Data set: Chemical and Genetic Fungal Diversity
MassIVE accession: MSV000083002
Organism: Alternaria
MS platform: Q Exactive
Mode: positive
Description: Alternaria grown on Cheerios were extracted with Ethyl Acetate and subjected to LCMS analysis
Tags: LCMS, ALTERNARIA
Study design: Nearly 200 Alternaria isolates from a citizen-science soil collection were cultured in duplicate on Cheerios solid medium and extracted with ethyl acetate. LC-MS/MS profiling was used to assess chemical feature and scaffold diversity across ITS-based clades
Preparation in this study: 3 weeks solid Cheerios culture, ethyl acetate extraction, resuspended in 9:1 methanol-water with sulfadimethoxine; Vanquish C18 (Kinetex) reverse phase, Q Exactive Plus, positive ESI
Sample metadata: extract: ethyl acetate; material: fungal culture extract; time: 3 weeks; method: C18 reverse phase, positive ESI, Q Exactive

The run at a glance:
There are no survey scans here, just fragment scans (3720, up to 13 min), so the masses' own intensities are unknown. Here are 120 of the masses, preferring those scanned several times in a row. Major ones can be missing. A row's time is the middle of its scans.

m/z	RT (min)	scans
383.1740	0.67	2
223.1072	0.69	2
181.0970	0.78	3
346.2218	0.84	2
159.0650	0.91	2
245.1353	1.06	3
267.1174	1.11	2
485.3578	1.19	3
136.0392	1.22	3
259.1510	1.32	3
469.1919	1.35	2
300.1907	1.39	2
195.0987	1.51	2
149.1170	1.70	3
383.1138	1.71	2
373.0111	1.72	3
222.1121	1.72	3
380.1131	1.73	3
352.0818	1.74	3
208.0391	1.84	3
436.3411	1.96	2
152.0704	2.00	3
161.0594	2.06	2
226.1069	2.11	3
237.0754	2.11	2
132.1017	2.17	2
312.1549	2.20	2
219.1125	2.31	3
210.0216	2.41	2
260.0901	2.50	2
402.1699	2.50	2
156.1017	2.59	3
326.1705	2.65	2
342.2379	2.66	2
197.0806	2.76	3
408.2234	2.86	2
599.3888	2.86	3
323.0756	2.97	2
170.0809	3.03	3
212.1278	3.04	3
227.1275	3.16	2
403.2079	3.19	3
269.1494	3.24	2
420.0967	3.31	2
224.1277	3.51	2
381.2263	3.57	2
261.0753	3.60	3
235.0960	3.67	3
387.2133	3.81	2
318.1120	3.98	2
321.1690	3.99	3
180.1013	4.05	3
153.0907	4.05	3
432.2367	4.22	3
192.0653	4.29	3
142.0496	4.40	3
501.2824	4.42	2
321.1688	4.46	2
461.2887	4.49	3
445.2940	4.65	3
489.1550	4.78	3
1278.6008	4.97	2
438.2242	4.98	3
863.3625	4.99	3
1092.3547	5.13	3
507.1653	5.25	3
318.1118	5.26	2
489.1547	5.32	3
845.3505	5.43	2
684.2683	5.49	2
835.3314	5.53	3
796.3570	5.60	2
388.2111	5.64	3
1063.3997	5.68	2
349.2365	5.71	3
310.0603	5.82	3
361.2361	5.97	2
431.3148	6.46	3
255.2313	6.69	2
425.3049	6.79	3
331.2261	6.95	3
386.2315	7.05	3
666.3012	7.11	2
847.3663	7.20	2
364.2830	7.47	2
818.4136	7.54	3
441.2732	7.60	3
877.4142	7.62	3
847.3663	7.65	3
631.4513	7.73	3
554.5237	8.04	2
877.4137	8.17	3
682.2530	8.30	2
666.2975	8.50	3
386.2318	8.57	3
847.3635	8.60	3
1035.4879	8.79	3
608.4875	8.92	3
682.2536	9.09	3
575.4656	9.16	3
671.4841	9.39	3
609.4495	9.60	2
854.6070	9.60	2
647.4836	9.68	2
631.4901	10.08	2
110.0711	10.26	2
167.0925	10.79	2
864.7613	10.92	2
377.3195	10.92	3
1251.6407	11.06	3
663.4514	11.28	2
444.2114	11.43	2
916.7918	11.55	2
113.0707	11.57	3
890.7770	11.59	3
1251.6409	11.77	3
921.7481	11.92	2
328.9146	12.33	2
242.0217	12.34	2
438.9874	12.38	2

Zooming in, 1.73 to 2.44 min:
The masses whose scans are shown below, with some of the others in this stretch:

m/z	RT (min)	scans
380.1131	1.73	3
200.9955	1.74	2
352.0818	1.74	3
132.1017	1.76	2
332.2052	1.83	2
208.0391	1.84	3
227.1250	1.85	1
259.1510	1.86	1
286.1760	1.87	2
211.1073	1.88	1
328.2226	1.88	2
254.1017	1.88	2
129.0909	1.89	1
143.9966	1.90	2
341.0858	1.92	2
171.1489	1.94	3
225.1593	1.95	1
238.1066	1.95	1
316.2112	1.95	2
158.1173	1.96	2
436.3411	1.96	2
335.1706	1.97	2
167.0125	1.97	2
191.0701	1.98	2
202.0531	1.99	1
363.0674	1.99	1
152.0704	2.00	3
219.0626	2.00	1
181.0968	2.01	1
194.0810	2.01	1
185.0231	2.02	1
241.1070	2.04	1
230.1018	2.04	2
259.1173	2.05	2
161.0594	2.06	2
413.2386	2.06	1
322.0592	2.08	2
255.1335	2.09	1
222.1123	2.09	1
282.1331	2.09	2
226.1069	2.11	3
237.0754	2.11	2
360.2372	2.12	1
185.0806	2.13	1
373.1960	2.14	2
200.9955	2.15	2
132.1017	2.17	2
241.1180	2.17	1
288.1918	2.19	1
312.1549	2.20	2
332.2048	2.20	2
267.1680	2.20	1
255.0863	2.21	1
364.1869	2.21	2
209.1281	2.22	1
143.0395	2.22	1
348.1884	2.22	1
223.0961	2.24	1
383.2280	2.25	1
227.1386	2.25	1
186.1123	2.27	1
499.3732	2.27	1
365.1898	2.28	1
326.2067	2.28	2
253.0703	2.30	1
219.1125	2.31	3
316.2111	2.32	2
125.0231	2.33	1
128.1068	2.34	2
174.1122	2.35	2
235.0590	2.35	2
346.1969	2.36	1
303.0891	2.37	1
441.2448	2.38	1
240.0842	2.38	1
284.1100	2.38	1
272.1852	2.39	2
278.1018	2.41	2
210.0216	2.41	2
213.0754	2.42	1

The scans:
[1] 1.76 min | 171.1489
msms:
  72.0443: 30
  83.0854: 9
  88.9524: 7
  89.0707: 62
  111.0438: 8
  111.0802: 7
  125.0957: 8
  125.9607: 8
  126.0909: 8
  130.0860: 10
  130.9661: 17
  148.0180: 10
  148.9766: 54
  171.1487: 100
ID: [M+H]+ of C9H18N2O; best candidate, uncertain: 3-Cyclohexyl-1,1-dimethylurea, CN(C)C(=O)NC1CCCCC1. Estimated probability 0.55.
Chance of each structure for C9H18N2O [M+H]+: 3-Cyclohexyl-1,1-dimethylurea, CN(C)C(=O)NC1CCCCC1 (0.55) | other (0.45)
Annotated peaks: 72.0443 C3H6NO+ (C6H13N lost) | 83.0854 C6H11+ (C3H8N2O lost) | 89.0707 C3H9N2O+ (C6H10 lost) | 111.0802 C7H11O+ (C2H8N2 lost) | 125.0957 C8H13O+ (CH6N2 lost) | 126.0909 C7H12NO+ (C2H7N lost) | 171.1487 C9H19N2O+ (precursor)

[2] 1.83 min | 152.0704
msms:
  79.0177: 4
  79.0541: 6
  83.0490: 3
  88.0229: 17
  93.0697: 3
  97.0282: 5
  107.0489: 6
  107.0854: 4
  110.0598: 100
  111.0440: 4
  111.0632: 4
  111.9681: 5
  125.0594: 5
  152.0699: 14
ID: [M+H]+ of C8H9NO2; best candidate, uncertain: Acetaminophen, CC(=O)Nc1ccc(O)cc1. Estimated probability 0.50.
Chance of each structure for C8H9NO2 [M+H]+: Acetaminophen, CC(=O)Nc1ccc(O)cc1 (0.50) | 3-Acetamidophenol, CC(=O)Nc1cccc(O)c1 (0.13) | N-(6-oxocyclohexa-1,4-dien-1-yl)acetamide, CC(=O)NC1=CCC=CC1=O (0.03) | other (0.34)
Annotated peaks: 79.0177 C5H3O+ (C3H7NO lost) | 79.0541 C6H7+ (C2H3NO2 lost) | 97.0282 C5H5O2+ (C3H5N lost) | 107.0489 C7H7O+ (CH3NO lost) | 110.0598 C6H8NO+ (C2H2O lost) | 125.0594 C7H9O2+ (HCN lost) | 152.0699 C8H10NO2+ (precursor)

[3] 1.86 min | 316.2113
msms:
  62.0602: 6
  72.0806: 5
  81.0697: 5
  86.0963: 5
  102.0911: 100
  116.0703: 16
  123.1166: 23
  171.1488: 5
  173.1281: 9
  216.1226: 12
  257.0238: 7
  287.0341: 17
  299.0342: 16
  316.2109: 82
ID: [M+H]+ of C16H29NO5; a weak lead is COC(=O)CCC(=O)OCCN1C(C)(C)CC(O)CC1(C)C or something close to it. Estimated probability 0.50.
Chance of each structure for C16H29NO5 [M+H]+: COC(=O)CCC(=O)OCCN1C(C)(C)CC(O)CC1(C)C (0.12) | C=C(CC(=O)OC)OOCCN1C(C)(C)CC(O)CC1(C)C (0.03) | other (0.85)
Annotated peaks: 62.0602 C2H8NO+ | 72.0806 C4H10N+ | 81.0697 C6H9+ | 86.0963 C5H12N+ | 102.0911 C5H12NO+ | 116.0703 C5H10NO2+ | 123.1166 C9H15+ (C7H15NO5 lost) | 216.1226 C10H18NO4+ (C6H12O lost) | 316.2109 C16H30NO5+ (precursor)

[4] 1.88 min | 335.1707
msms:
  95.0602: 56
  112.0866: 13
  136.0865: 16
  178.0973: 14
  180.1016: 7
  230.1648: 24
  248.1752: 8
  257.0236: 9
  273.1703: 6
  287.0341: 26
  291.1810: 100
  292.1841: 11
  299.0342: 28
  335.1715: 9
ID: Mass differences fit CO2 to 291.1810. Low-mass fragments fit 136.0865 C7H10N3+, 112.0866 C5H10N3+, 95.0602 C5H7N2+. Formula candidates: C16H23N4O4+, score 0.19.

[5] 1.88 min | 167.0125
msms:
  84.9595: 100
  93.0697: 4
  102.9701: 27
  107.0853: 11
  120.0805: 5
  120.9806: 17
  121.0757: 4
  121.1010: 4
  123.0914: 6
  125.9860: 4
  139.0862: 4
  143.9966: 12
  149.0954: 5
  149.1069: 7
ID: Likely inorganic or metal-containing ion. Estimated probability 0.80.

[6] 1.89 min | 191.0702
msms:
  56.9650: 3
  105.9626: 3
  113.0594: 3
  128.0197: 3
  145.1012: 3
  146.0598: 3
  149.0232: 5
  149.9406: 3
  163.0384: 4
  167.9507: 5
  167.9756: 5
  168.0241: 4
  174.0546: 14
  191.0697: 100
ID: Mass differences fit C2H4 to 163.0384, C3H6 to 149.0232. Low-mass fragments fit 113.0594 C6H9O2+.

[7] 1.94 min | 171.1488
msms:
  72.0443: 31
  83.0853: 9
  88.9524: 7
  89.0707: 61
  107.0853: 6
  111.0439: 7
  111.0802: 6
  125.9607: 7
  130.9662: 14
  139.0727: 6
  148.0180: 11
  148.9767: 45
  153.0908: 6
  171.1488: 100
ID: The ion is C9H19N2O+. Estimated probability 0.96.
Chance of each structure for C9H18N2O [M+H]+: 3-Cyclohexyl-1,1-dimethylurea, CN(C)C(=O)NC1CCCCC1 (0.18) | other (0.82)
Annotated peaks: 72.0443 C3H6NO+ (C6H13N lost) | 83.0853 C6H11+ (C3H8N2O lost) | 89.0707 C3H9N2O+ (C6H10 lost) | 107.0853 C8H11+ | 111.0802 C7H11O+ (C2H8N2 lost) | 171.1488 C9H19N2O+ (precursor)

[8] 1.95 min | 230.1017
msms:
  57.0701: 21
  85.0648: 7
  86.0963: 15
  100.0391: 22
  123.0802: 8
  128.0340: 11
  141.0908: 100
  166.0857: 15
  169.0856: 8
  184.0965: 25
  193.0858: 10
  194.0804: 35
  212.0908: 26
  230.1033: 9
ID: C10H16NO5+; most likely C10H15NO5 as [M+H]+. No structure assigned. Estimated probability 0.81.
Annotated peaks: 57.0701 C4H9+ (C6H7NO5 lost) | 85.0648 C5H9O+ (C5H7NO4 lost) | 86.0963 C5H12N+ (C5H4O5 lost) | 100.0391 C4H6NO2+ (C6H10O3 lost) | 123.0802 C8H11O+ (C2H5NO4 lost) | 128.0340 C5H6NO3+ (C5H10O2 lost) | 141.0908 C8H13O2+ (C2H3NO3 lost) | 166.0857 C9H12NO2+ (CH2O2 + H2O lost) | 169.0856 C9H13O3+ (CH3NO2 lost) | 184.0965 C9H14NO3+ (CH2O2 lost) | 194.0804 C10H12NO3+ (2 H2O lost) | 212.0908 C10H14NO4+ (H2O lost) | 230.1033 C10H16NO5+ (precursor)

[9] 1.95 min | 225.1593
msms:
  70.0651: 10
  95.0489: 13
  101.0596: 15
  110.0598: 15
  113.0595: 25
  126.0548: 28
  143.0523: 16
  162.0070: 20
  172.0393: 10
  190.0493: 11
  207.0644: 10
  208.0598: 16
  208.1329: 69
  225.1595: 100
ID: The ion is C12H21N2O2+. Estimated probability 0.98.
Annotated peaks: 70.0651 C4H8N+ (C8H13NO2 lost) | 95.0489 C6H7O+ (C6H14N2O lost) | 101.0596 C5H9O2+ (C7H12N2 lost) | 110.0598 C6H8NO+ (C6H13NO lost) | 113.0595 C6H9O2+ (C6H12N2 lost) | 126.0548 C6H8NO2+ (C6H13N lost) | 208.1329 C12H18NO2+ (NH3 lost) | 225.1595 C12H21N2O2+ (precursor)

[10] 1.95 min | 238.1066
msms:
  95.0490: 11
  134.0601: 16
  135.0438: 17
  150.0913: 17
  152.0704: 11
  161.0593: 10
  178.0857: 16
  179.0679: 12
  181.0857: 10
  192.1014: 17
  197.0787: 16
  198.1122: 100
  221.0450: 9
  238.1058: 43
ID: The ion is C12H16NO4+. Estimated probability 0.98.
Annotated peaks: 95.0490 C6H7O+ (C6H9NO3 lost) | 134.0601 C8H8NO+ (C4H8O3 lost) | 135.0438 C8H7O2+ (C4H9NO2 lost) | 150.0913 C9H12NO+ (C3H4O3 lost) | 152.0704 C8H10NO2+ (C4H6O2 lost) | 161.0593 C10H9O2+ (C2H7NO2 lost) | 178.0857 C10H12NO2+ (C2H4O2 lost) | 181.0857 C10H13O3+ (C2H3NO lost) | 192.1014 C11H14NO2+ (CH2O2 lost) | 238.1058 C12H16NO4+ (precursor)

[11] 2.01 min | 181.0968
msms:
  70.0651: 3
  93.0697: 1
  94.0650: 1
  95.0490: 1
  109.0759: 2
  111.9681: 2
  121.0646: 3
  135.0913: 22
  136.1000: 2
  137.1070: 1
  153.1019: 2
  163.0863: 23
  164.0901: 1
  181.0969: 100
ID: The ion is C9H13N2O2+. May be an in-source fragment. Estimated probability 0.99.
Annotated peaks: 70.0651 C4H8N+ (C5H5NO2 lost) | 93.0697 C7H9+ (C2H4N2O2 lost) | 94.0650 C6H8N+ (C3H5NO2 lost) | 95.0490 C6H7O+ (C3H6N2O lost) | 109.0759 C6H9N2+ (C3H4O2 lost) | 121.0646 C8H9O+ (CH4N2O lost) | 135.0913 C8H11N2+ (CH2O2 lost) | 137.1070 C8H13N2+ (CO2 lost) | 153.1019 C8H13N2O+ (CO lost) | 163.0863 C9H11N2O+ (H2O lost) | 181.0969 C9H13N2O2+ (precursor)

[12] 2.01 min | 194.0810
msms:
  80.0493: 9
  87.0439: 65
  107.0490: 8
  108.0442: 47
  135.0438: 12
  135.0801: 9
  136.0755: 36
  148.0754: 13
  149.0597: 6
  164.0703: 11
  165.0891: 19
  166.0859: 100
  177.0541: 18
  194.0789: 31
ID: The ion is C10H12NO3+. Estimated probability 0.99.
Annotated peaks: 80.0493 C5H6N+ (C5H6O3 lost) | 87.0439 C4H7O2+ (C6H5NO lost) | 107.0490 C7H7O+ (C3H5NO2 lost) | 108.0442 C6H6NO+ (C4H6O2 lost) | 135.0438 C8H7O2+ (C2H5NO lost) | 135.0801 C9H11O+ (CHNO2 lost) | 136.0755 C8H10NO+ (C2H2O2 lost) | 148.0754 C9H10NO+ (CH2O2 lost) | 149.0597 C9H9O2+ (CH3NO lost) | 164.0703 C9H10NO2+ (CH2O lost) | 166.0859 C9H12NO2+ (CO lost) | 177.0541 C10H9O3+ (NH3 lost) | 194.0789 C10H12NO3+ (precursor)

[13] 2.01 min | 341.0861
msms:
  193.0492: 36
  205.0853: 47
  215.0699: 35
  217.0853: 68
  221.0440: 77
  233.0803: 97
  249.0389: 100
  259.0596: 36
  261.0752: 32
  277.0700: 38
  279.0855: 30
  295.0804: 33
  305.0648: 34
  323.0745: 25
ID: C15H17O9+; most likely C15H16O9 as [M+H]+. No structure assigned. Estimated probability 0.99.
Annotated peaks: 193.0492 C10H9O4+ (C5H8O5 lost) | 205.0853 C12H13O3+ (C3H4O6 lost) | 215.0699 C13H11O3+ (C2H6O6 lost) | 217.0853 C13H13O3+ (C2H4O6 lost) | 221.0440 C11H9O5+ (C4H8O4 lost) | 233.0803 C13H13O4+ (C2H4O5 lost) | 249.0389 C12H9O6+ (C3H8O3 lost) | 259.0596 C14H11O5+ | 261.0752 C14H13O5+ (CH4O4 lost) | 277.0700 C14H13O6+ (CH2O2 + H2O lost) | 279.0855 C14H15O6+ (CH2O3 lost) | 295.0804 C14H15O7+ (CH2O2 lost) | 305.0648 C15H13O7+ (2 H2O lost) | 323.0745 C15H15O8+ (H2O lost)

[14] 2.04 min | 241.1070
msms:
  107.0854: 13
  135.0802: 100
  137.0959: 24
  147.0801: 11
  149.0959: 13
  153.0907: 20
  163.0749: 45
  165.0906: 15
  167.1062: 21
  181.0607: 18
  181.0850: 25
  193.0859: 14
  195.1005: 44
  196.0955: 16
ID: C12H17O5+; most likely C12H16O5 as [M+H]+. No structure assigned. Estimated probability 0.89.
Annotated peaks: 107.0854 C8H11+ (C4H6O5 lost) | 135.0802 C9H11O+ (C3H6O4 lost) | 137.0959 C9H13O+ (C3H4O4 lost) | 147.0801 C10H11O+ (C2H6O4 lost) | 149.0959 C10H13O+ (C2H4O4 lost) | 153.0907 C9H13O2+ (C3H4O3 lost) | 163.0749 C10H11O2+ (C2H6O3 lost) | 165.0906 C10H13O2+ (C2H4O3 lost) | 167.1062 C10H15O2+ (C2H2O3 lost) | 181.0850 C10H13O3+ (C2H4O2 lost) | 193.0859 C11H13O3+ (CH4O2 lost) | 195.1005 C11H15O3+ (CH2O2 lost)

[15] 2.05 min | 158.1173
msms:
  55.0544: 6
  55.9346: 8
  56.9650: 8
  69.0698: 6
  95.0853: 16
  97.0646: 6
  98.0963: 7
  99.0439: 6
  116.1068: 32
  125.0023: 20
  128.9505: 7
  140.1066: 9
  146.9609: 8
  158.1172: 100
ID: The ion is C8H16NO2+. Estimated probability 0.92.
Annotated peaks: 55.0544 C4H7+ (C4H9NO2 lost) | 69.0698 C5H9+ (C3H7NO2 lost) | 95.0853 C7H11+ (CH5NO2 lost) | 97.0646 C6H9O+ (C2H7NO lost) | 98.0963 C6H12N+ (C2H4O2 lost) | 99.0439 C5H7O2+ (C3H9N lost) | 116.1068 C6H14NO+ (C2H2O lost) | 140.1066 C8H14NO+ (H2O lost) | 158.1172 C8H16NO2+ (precursor)

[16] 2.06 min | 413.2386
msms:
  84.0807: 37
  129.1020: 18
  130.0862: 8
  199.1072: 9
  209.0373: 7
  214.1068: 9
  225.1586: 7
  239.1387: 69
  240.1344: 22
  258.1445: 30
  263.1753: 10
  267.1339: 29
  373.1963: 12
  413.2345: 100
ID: Formula candidates: C19H33N4O6+, score 0.75. Top candidate: [M+H]+ of C19H32N4O6. If C19H33N4O6+: fragments: 267.1339 C13H19N2O4+, 263.1753 C15H23N2O2+, 258.1445 C11H20N3O4+, 240.1344 C11H18N3O3+, 239.1387 C12H19N2O3+, 225.1586 C12H21N2O2+, 214.1068 C10H16NO4+, 199.1072 C9H15N2O3+, 130.0862 C6H12NO2+, 129.1020 C6H13N2O+, 84.0807 C5H10N+.

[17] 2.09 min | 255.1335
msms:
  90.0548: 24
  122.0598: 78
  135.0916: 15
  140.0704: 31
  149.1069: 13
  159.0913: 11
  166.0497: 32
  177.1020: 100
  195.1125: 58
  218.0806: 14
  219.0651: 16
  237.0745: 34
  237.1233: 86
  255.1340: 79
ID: Best ion formula, uncertain: C12H19N2O4+. Another ion of the same compound would help confirm this. Estimated probability 0.75.
Annotated peaks: 90.0548 C3H8NO2+ (C9H11NO2 lost) | 122.0598 C7H8NO+ (C5H11NO3 lost) | 135.0916 C8H11N2+ (C4H8O4 lost) | 140.0704 C7H10NO2+ (C5H9NO2 lost) | 149.1069 C9H13N2+ (C3H6O4 lost) | 159.0913 C10H11N2+ | 166.0497 C8H8NO3+ (C4H11NO lost) | 177.1020 C10H13N2O+ (C2H6O3 lost) | 195.1125 C10H15N2O2+ (C2H4O2 lost) | 237.1233 C12H17N2O3+ (H2O lost) | 255.1340 C12H19N2O4+ (precursor)

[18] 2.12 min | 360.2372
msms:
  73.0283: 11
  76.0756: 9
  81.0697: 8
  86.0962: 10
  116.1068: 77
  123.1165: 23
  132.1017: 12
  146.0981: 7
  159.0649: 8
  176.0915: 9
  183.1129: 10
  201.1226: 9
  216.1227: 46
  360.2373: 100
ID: C18H34NO6+; most likely C18H33NO6 as [M+H]+. No structure assigned. Estimated probability 0.91.
Annotated peaks: 73.0283 C3H5O2+ | 76.0756 C3H10NO+ | 81.0697 C6H9+ | 86.0962 C5H12N+ | 116.1068 C6H14NO+ | 123.1165 C9H15+ | 132.1017 C6H14NO2+ | 159.0649 C7H11O4+ | 176.0915 C7H14NO4+ (C11H20O2 lost) | 216.1227 C10H18NO4+ (C8H16O2 lost) | 360.2373 C18H34NO6+ (precursor)

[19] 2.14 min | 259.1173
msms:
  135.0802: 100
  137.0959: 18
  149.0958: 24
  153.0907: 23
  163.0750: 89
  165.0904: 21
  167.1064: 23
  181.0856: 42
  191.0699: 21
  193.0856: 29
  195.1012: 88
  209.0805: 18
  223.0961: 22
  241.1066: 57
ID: C12H19O6+; most likely C12H18O6 as [M+H]+. No structure assigned. Estimated probability 0.95.
Annotated peaks: 135.0802 C9H11O+ (C3H8O5 lost) | 137.0959 C9H13O+ (C3H6O5 lost) | 149.0958 C10H13O+ (C2H6O5 lost) | 153.0907 C9H13O2+ (C3H6O4 lost) | 163.0750 C10H11O2+ | 165.0904 C10H13O2+ (C2H6O4 lost) | 167.1064 C10H15O2+ (C2H4O4 lost) | 181.0856 C10H13O3+ (C2H6O3 lost) | 191.0699 C11H11O3+ | 193.0856 C11H13O3+ | 195.1012 C11H15O3+ (CH2O2 + H2O lost) | 209.0805 C11H13O4+ | 223.0961 C12H15O4+ (2 H2O lost) | 241.1066 C12H17O5+ (H2O lost)

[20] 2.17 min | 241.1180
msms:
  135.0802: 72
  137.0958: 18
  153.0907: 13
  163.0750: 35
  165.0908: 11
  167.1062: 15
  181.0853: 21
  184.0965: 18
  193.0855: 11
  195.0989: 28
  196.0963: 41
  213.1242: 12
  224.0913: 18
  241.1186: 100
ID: C11H17N2O4+; most likely C11H16N2O4 as [M+H]+. No structure assigned. Estimated probability 0.72.
Annotated peaks: 135.0802 C9H11O+ (C2H6N2O3 lost) | 137.0958 C9H13O+ (C2H4N2O3 lost) | 153.0907 C9H13O2+ (C2H4N2O2 lost) | 163.0750 C10H11O2+ (CH6N2O2 lost) | 165.0908 C10H13O2+ (CH4N2O2 lost) | 167.1062 C10H15O2+ (CH2N2O2 lost) | 181.0853 C10H13O3+ (CH4N2O lost) | 184.0965 C9H14NO3+ (C2H3NO lost) | 196.0963 C10H14NO3+ (CH3NO lost) | 224.0913 C11H14NO4+ (NH3 lost) | 241.1186 C11H17N2O4+ (precursor)

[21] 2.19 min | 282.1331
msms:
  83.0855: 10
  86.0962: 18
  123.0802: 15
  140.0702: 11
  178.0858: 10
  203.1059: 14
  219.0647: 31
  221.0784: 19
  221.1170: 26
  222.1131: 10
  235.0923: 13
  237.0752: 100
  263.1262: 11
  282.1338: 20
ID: The ion is C14H20NO5+. Estimated probability 0.96.
Annotated peaks: 83.0855 C6H11+ (C8H9NO5 lost) | 123.0802 C8H11O+ (C6H9NO4 lost) | 178.0858 C10H12NO2+ (C4H8O3 lost) | 203.1059 C13H15O2+ (CH5NO3 lost) | 219.0647 C12H11O4+ | 221.1170 C13H17O3+ (CH3NO2 lost) | 237.0752 C12H13O5+ (C2H7N lost) | 282.1338 C14H20NO5+ (precursor)

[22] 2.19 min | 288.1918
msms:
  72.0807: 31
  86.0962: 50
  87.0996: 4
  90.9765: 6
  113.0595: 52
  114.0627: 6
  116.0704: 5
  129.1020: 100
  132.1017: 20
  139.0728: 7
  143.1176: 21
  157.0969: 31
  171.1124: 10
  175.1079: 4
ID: C13H26N3O4+; most likely C13H25N3O4 as [M+H]+. No structure assigned. Estimated probability 0.95. Class: Carboxylic acids and derivatives.
Chance of each structure for C13H25N3O4 [M+H]+: Gly-Val-Leu, CC(C)CC(NC(=O)C(NC(=O)CN)C(C)C)C(=O)O (0.32) | Gly-Val-Ile, CCC(C)C(NC(=O)C(NC(=O)CN)C(C)C)C(=O)O (0.07) | other (0.61)
Annotated peaks: 72.0807 C4H10N+ | 86.0962 C5H12N+ | 113.0595 C6H9O2+ (C7H17N3O2 lost) | 116.0704 C5H10NO2+ (C8H16N2O2 lost) | 129.1020 C6H13N2O+ (C7H13NO3 lost) | 132.1017 C6H14NO2+ (C7H12N2O2 lost) | 143.1176 C7H15N2O+ (C6H11NO3 lost) | 157.0969 C7H13N2O2+ (C6H13NO2 lost) | 171.1124 C8H15N2O2+ (C5H11NO2 lost) | 175.1079 C7H15N2O3+ (C6H11NO lost)

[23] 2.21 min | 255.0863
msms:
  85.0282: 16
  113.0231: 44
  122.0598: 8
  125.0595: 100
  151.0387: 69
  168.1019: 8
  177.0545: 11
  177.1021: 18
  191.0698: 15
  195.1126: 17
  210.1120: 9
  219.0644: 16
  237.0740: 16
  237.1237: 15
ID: C12H15O6+; most likely C12H14O6 as [M+H]+. No structure assigned. Estimated probability 0.94.
Annotated peaks: 85.0282 C4H5O2+ (C8H10O4 lost) | 113.0231 C5H5O3+ (C7H10O3 lost) | 125.0595 C7H9O2+ (C5H6O4 lost) | 151.0387 C8H7O3+ (C4H8O3 lost) | 177.0545 C10H9O3+ (C2H6O3 lost) | 191.0698 C11H11O3+ (CH2O2 + H2O lost) | 219.0644 C12H11O4+ (2 H2O lost)

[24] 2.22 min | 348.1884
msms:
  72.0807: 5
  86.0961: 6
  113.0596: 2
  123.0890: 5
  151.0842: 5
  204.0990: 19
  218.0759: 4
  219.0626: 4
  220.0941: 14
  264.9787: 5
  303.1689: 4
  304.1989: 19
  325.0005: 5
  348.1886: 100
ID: Best ion formula, uncertain: C16H27N3NaO4+. Estimated probability 0.89.
Annotated peaks: 72.0807 C4H10N+ | 86.0961 C5H12N+ | 113.0596 C6H9O2+ | 123.0890 C5H12N2Na+ | 151.0842 C6H12N2NaO+ (C10H15NO3 lost) | 204.0990 C10H15NNaO2+ (C6H12N2O2 lost) | 219.0626 C10H12NaO4+ (C6H15N3 lost) | 220.0941 C10H15NNaO3+ (C6H12N2O lost) | 304.1989 C15H27N3NaO2+ (CO2 lost) | 348.1886 C16H27N3NaO4+ (precursor)

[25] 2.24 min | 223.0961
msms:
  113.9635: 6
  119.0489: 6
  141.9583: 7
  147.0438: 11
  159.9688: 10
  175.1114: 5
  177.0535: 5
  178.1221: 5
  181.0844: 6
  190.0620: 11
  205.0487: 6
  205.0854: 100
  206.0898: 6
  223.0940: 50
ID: C12H15O4+; most likely C12H14O4 as [M+H]+. No structure assigned. Estimated probability 0.95.
Annotated peaks: 119.0489 C8H7O+ (C4H8O3 lost) | 147.0438 C9H7O2+ (C3H8O2 lost) | 177.0535 C10H9O3+ (C2H6O lost) | 190.0620 C11H10O3+• | 205.0854 C12H13O3+ (H2O lost) | 223.0940 C12H15O4+ (precursor)

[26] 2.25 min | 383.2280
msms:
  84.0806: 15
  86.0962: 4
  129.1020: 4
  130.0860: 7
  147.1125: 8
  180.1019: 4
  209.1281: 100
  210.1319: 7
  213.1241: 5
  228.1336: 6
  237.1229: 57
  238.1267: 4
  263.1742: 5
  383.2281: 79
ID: C18H31N4O5+; most likely C18H30N4O5 as [M+H]+. No structure assigned. Estimated probability 0.74. Class: Carboxylic acids and derivatives.
Annotated peaks: 84.0806 C5H10N+ | 129.1020 C6H13N2O+ | 130.0860 C6H12NO2+ | 147.1125 C6H15N2O2+ | 180.1019 C10H14NO2+ | 209.1281 C11H17N2O2+ (C7H14N2O3 lost) | 228.1336 C10H18N3O3+ (C8H13NO2 lost) | 237.1229 C12H17N2O3+ (C6H14N2O2 lost) | 263.1742 C15H23N2O2+ (C3H8N2O3 lost) | 383.2281 C18H31N4O5+ (precursor)

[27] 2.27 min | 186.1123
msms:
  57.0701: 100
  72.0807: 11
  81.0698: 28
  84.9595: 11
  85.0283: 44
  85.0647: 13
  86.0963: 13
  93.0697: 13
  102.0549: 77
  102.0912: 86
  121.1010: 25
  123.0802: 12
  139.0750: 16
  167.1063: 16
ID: The ion is C9H16NO3+. Estimated probability 0.99.
Annotated peaks: 57.0701 C4H9+ (C5H7NO3 lost) | 72.0807 C4H10N+ (C5H6O3 lost) | 81.0698 C6H9+ (C3H7NO3 lost) | 85.0283 C4H5O2+ (C5H11NO lost) | 85.0647 C5H9O+ (C4H7NO2 lost) | 86.0963 C5H12N+ (C4H4O3 lost) | 93.0697 C7H9+ (C2H7NO3 lost) | 102.0549 C4H8NO2+ (C5H8O lost) | 102.0912 C5H12NO+ (C4H4O2 lost) | 123.0802 C8H11O+ (CH5NO2 lost) | 139.0750 C8H11O2+ (CH5NO lost)

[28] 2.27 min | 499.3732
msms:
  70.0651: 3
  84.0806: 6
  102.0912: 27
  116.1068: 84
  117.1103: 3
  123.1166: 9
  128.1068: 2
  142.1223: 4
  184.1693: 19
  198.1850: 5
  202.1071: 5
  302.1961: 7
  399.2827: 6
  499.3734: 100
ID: C27H51N2O6+; most likely C27H50N2O6 as [M+H]+. No structure assigned. Estimated probability 0.97.
Annotated peaks: 84.0806 C5H10N+ | 102.0912 C5H12NO+ | 116.1068 C6H14NO+ | 123.1166 C9H15+ | 142.1223 C8H16NO+ | 184.1693 C11H22NO+ | 198.1850 C12H24NO+ | 202.1071 C9H16NO4+ | 302.1961 C15H28NO5+ (C12H23NO lost) | 499.3734 C27H51N2O6+ (precursor)

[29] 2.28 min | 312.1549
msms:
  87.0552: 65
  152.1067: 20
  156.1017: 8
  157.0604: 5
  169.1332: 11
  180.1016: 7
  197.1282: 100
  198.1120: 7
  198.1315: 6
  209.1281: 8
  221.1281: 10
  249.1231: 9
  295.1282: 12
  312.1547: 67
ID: The ion is C14H22N3O5+. Estimated probability 0.98.
Annotated peaks: 87.0552 C3H7N2O+ | 152.1067 C9H14NO+ (C5H8N2O4 lost) | 156.1017 C8H14NO2+ (C6H8N2O3 lost) | 157.0604 C6H9N2O3+ (C8H13NO2 lost) | 169.1332 C9H17N2O+ (C5H5NO4 lost) | 180.1016 C10H14NO2+ (C4H8N2O3 lost) | 197.1282 C10H17N2O2+ (C4H5NO3 lost) | 198.1120 C10H16NO3+ (C4H6N2O2 lost) | 209.1281 C11H17N2O2+ (C3H5NO3 lost) | 221.1281 C12H17N2O2+ (C2H5NO3 lost) | 249.1231 C13H17N2O3+ (CH5NO2 lost) | 295.1282 C14H19N2O5+ (NH3 lost) | 312.1547 C14H22N3O5+ (precursor)

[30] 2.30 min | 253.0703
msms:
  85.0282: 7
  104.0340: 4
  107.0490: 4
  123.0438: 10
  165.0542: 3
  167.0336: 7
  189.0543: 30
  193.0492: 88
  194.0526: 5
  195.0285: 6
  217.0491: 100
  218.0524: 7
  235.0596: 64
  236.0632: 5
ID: C12H13O6+; most likely C12H12O6 as [M+H]+. No structure assigned. Estimated probability 0.99.
Chance of each structure for C12H12O6 [M+H]+: CC1(O)CC(=O)c2c(CC(=O)O)cc(O)cc2O1 (in silico) (0.12) | other (0.88)
Annotated peaks: 85.0282 C4H5O2+ (C8H8O4 lost) | 123.0438 C7H7O2+ (C5H6O4 lost) | 167.0336 C8H7O4+ (C4H6O2 lost) | 189.0543 C11H9O3+ (CH2O2 + H2O lost) | 193.0492 C10H9O4+ (C2H4O2 lost) | 195.0285 C9H7O5+ (C3H6O lost) | 217.0491 C12H9O4+ (2 H2O lost) | 235.0596 C12H11O5+ (H2O lost)

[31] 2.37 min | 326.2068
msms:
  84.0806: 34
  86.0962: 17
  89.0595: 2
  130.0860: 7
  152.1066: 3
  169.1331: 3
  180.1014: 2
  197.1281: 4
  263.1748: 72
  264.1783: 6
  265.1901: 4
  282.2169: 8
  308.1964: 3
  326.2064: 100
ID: The ion is C16H28N3O4+. Estimated probability 0.99. Class: Carboxylic acids and derivatives.
Annotated peaks: 84.0806 C5H10N+ | 86.0962 C5H12N+ | 130.0860 C6H12NO2+ (C10H16N2O2 lost) | 152.1066 C9H14NO+ (C7H14N2O3 lost) | 169.1331 C9H17N2O+ (C7H11NO3 lost) | 197.1281 C10H17N2O2+ (C6H11NO2 lost) | 263.1748 C15H23N2O2+ (CH5NO2 lost) | 265.1901 C15H25N2O2+ (CH3NO2 lost) | 282.2169 C15H28N3O2+ (CO2 lost) | 308.1964 C16H26N3O3+ (H2O lost) | 326.2064 C16H28N3O4+ (precursor)

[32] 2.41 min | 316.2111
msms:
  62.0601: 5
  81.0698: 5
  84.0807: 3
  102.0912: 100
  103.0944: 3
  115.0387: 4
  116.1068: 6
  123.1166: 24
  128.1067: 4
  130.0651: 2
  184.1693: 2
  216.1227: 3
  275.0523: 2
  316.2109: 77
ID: C16H30NO5+; most likely C16H29NO5 as [M+H]+. No structure assigned. Estimated probability 0.90. Class: Fatty Acyls.
Chance of each structure for C16H29NO5 [M+H]+: COC(=O)CCC(=O)OCCN1C(C)(C)CC(O)CC1(C)C (0.11) | CC1(C)CC(OC(=O)CCCC(=O)O)CC(C)(C)N1CCO (in silico) (0.03) | COC(=O)CCC(=O)OC1CC(C)(C)N(CCO)C(C)(C)C1 (in silico) (0.03) | other (0.83)
Annotated peaks: 62.0601 C2H8NO+ | 81.0698 C6H9+ | 102.0912 C5H12NO+ | 116.1068 C6H14NO+ | 123.1166 C9H15+ (C7H15NO5 lost) | 128.1067 C7H14NO+ (C9H16O4 lost) | 316.2109 C16H30NO5+ (precursor)

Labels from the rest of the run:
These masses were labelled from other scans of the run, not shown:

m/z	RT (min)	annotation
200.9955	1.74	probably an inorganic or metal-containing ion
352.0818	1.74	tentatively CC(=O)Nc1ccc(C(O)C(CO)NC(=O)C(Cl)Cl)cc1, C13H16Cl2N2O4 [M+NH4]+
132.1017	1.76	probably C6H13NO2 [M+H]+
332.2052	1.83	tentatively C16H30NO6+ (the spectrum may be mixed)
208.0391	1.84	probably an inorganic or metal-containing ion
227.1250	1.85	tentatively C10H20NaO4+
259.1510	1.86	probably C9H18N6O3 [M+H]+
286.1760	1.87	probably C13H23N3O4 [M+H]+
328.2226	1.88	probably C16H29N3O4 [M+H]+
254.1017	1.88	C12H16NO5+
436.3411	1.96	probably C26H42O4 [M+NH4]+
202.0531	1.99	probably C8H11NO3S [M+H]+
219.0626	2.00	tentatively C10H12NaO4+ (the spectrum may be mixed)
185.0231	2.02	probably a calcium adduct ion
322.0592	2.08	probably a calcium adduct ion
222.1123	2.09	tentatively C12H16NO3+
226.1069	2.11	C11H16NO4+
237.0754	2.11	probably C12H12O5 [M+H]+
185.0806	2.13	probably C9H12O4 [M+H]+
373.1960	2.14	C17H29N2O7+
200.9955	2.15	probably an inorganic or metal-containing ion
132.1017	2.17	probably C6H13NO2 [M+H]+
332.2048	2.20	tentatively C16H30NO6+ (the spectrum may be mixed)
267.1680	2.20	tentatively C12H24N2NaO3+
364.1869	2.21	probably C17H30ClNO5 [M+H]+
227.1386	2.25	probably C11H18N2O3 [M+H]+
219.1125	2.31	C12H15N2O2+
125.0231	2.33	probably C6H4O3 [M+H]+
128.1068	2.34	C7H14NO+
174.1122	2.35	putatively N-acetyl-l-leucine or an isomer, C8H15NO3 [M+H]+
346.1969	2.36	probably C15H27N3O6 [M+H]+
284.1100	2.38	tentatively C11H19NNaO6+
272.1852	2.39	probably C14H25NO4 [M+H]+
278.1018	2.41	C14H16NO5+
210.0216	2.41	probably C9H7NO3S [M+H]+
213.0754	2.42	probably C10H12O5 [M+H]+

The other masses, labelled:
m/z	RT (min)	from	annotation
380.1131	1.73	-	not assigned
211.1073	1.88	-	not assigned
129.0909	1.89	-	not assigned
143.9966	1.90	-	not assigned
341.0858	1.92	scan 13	probably C15H16O9 [M+H]+
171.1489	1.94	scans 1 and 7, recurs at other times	tentatively 3-Cyclohexyl-1,1-dimethylurea, C9H18N2O [M+H]+ (perhaps background, or a peak's tail)
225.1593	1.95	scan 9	C12H21N2O2+
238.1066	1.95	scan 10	C12H16NO4+
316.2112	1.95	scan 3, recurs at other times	tentatively COC(=O)CCC(=O)OCCN1C(C)(C)CC(O)CC1(C)C or an isomer, C16H29NO5 [M+H]+, usually a lab contaminant (perhaps background, or a peak's tail)
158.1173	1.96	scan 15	C8H16NO2+
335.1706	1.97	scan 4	not assigned
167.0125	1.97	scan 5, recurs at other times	probably an inorganic or metal-containing ion (perhaps background, or a peak's tail)
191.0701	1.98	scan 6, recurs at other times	not assigned (perhaps background, or a peak's tail)
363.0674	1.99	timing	probably [M+Na]+ of the molecule that gives 341.0858 (C15H16O9)
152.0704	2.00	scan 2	tentatively Acetaminophen, C8H9NO2 [M+H]+
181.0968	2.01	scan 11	C9H13N2O2+
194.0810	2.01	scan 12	C10H12NO3+
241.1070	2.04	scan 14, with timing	probably [M+H-H2O]+ of the molecule that gives 259.1173 (C12H18O6)
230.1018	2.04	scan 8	probably C10H15NO5 [M+H]+
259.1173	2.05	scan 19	probably C12H18O6 [M+H]+
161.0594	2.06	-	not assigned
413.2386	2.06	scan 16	not assigned
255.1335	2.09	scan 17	tentatively C12H19N2O4+
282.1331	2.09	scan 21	C14H20NO5+
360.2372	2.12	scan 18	probably C18H33NO6 [M+H]+
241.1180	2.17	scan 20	probably C11H16N2O4 [M+H]+
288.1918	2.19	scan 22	probably C13H25N3O4 [M+H]+
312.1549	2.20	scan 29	C14H22N3O5+
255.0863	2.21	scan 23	probably C12H14O6 [M+H]+
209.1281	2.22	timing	probably [M+H-H2O]+ of the molecule that gives 227.1386 (C11H18N2O3)
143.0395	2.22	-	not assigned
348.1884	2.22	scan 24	tentatively C16H27N3NaO4+
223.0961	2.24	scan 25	probably C12H14O4 [M+H]+
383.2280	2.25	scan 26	probably C18H30N4O5 [M+H]+
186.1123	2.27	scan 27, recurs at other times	C9H16NO3+ (perhaps background, or a peak's tail)
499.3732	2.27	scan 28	probably C27H50N2O6 [M+H]+
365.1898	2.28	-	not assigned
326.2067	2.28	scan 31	C16H28N3O4+
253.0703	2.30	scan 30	probably C12H12O6 [M+H]+
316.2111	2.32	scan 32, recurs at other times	probably C16H29NO5 [M+H]+ (perhaps background, or a peak's tail)
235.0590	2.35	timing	probably [M+H-H2O]+ of the molecule that gives 253.0703 (C12H12O6)
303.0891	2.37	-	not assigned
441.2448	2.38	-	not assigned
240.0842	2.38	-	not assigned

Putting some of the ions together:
- At 1.92 min, 2 masses probably come from one molecule, C15H16O9: 341.0858 [M+H]+ and 363.0674 [M+Na]+.
- At 2.05 min, 2 masses probably come from one molecule, C12H18O6: 259.1173 [M+H]+ and 241.1070 [M+H-H2O]+.
- At 2.25 min, 2 masses probably come from one molecule, C11H18N2O3: 227.1386 [M+H]+ and 209.1281 [M+H-H2O]+.
- At 2.30 min, 2 masses probably come from one molecule, C12H12O6: 253.0703 [M+H]+ and 235.0590 [M+H-H2O]+.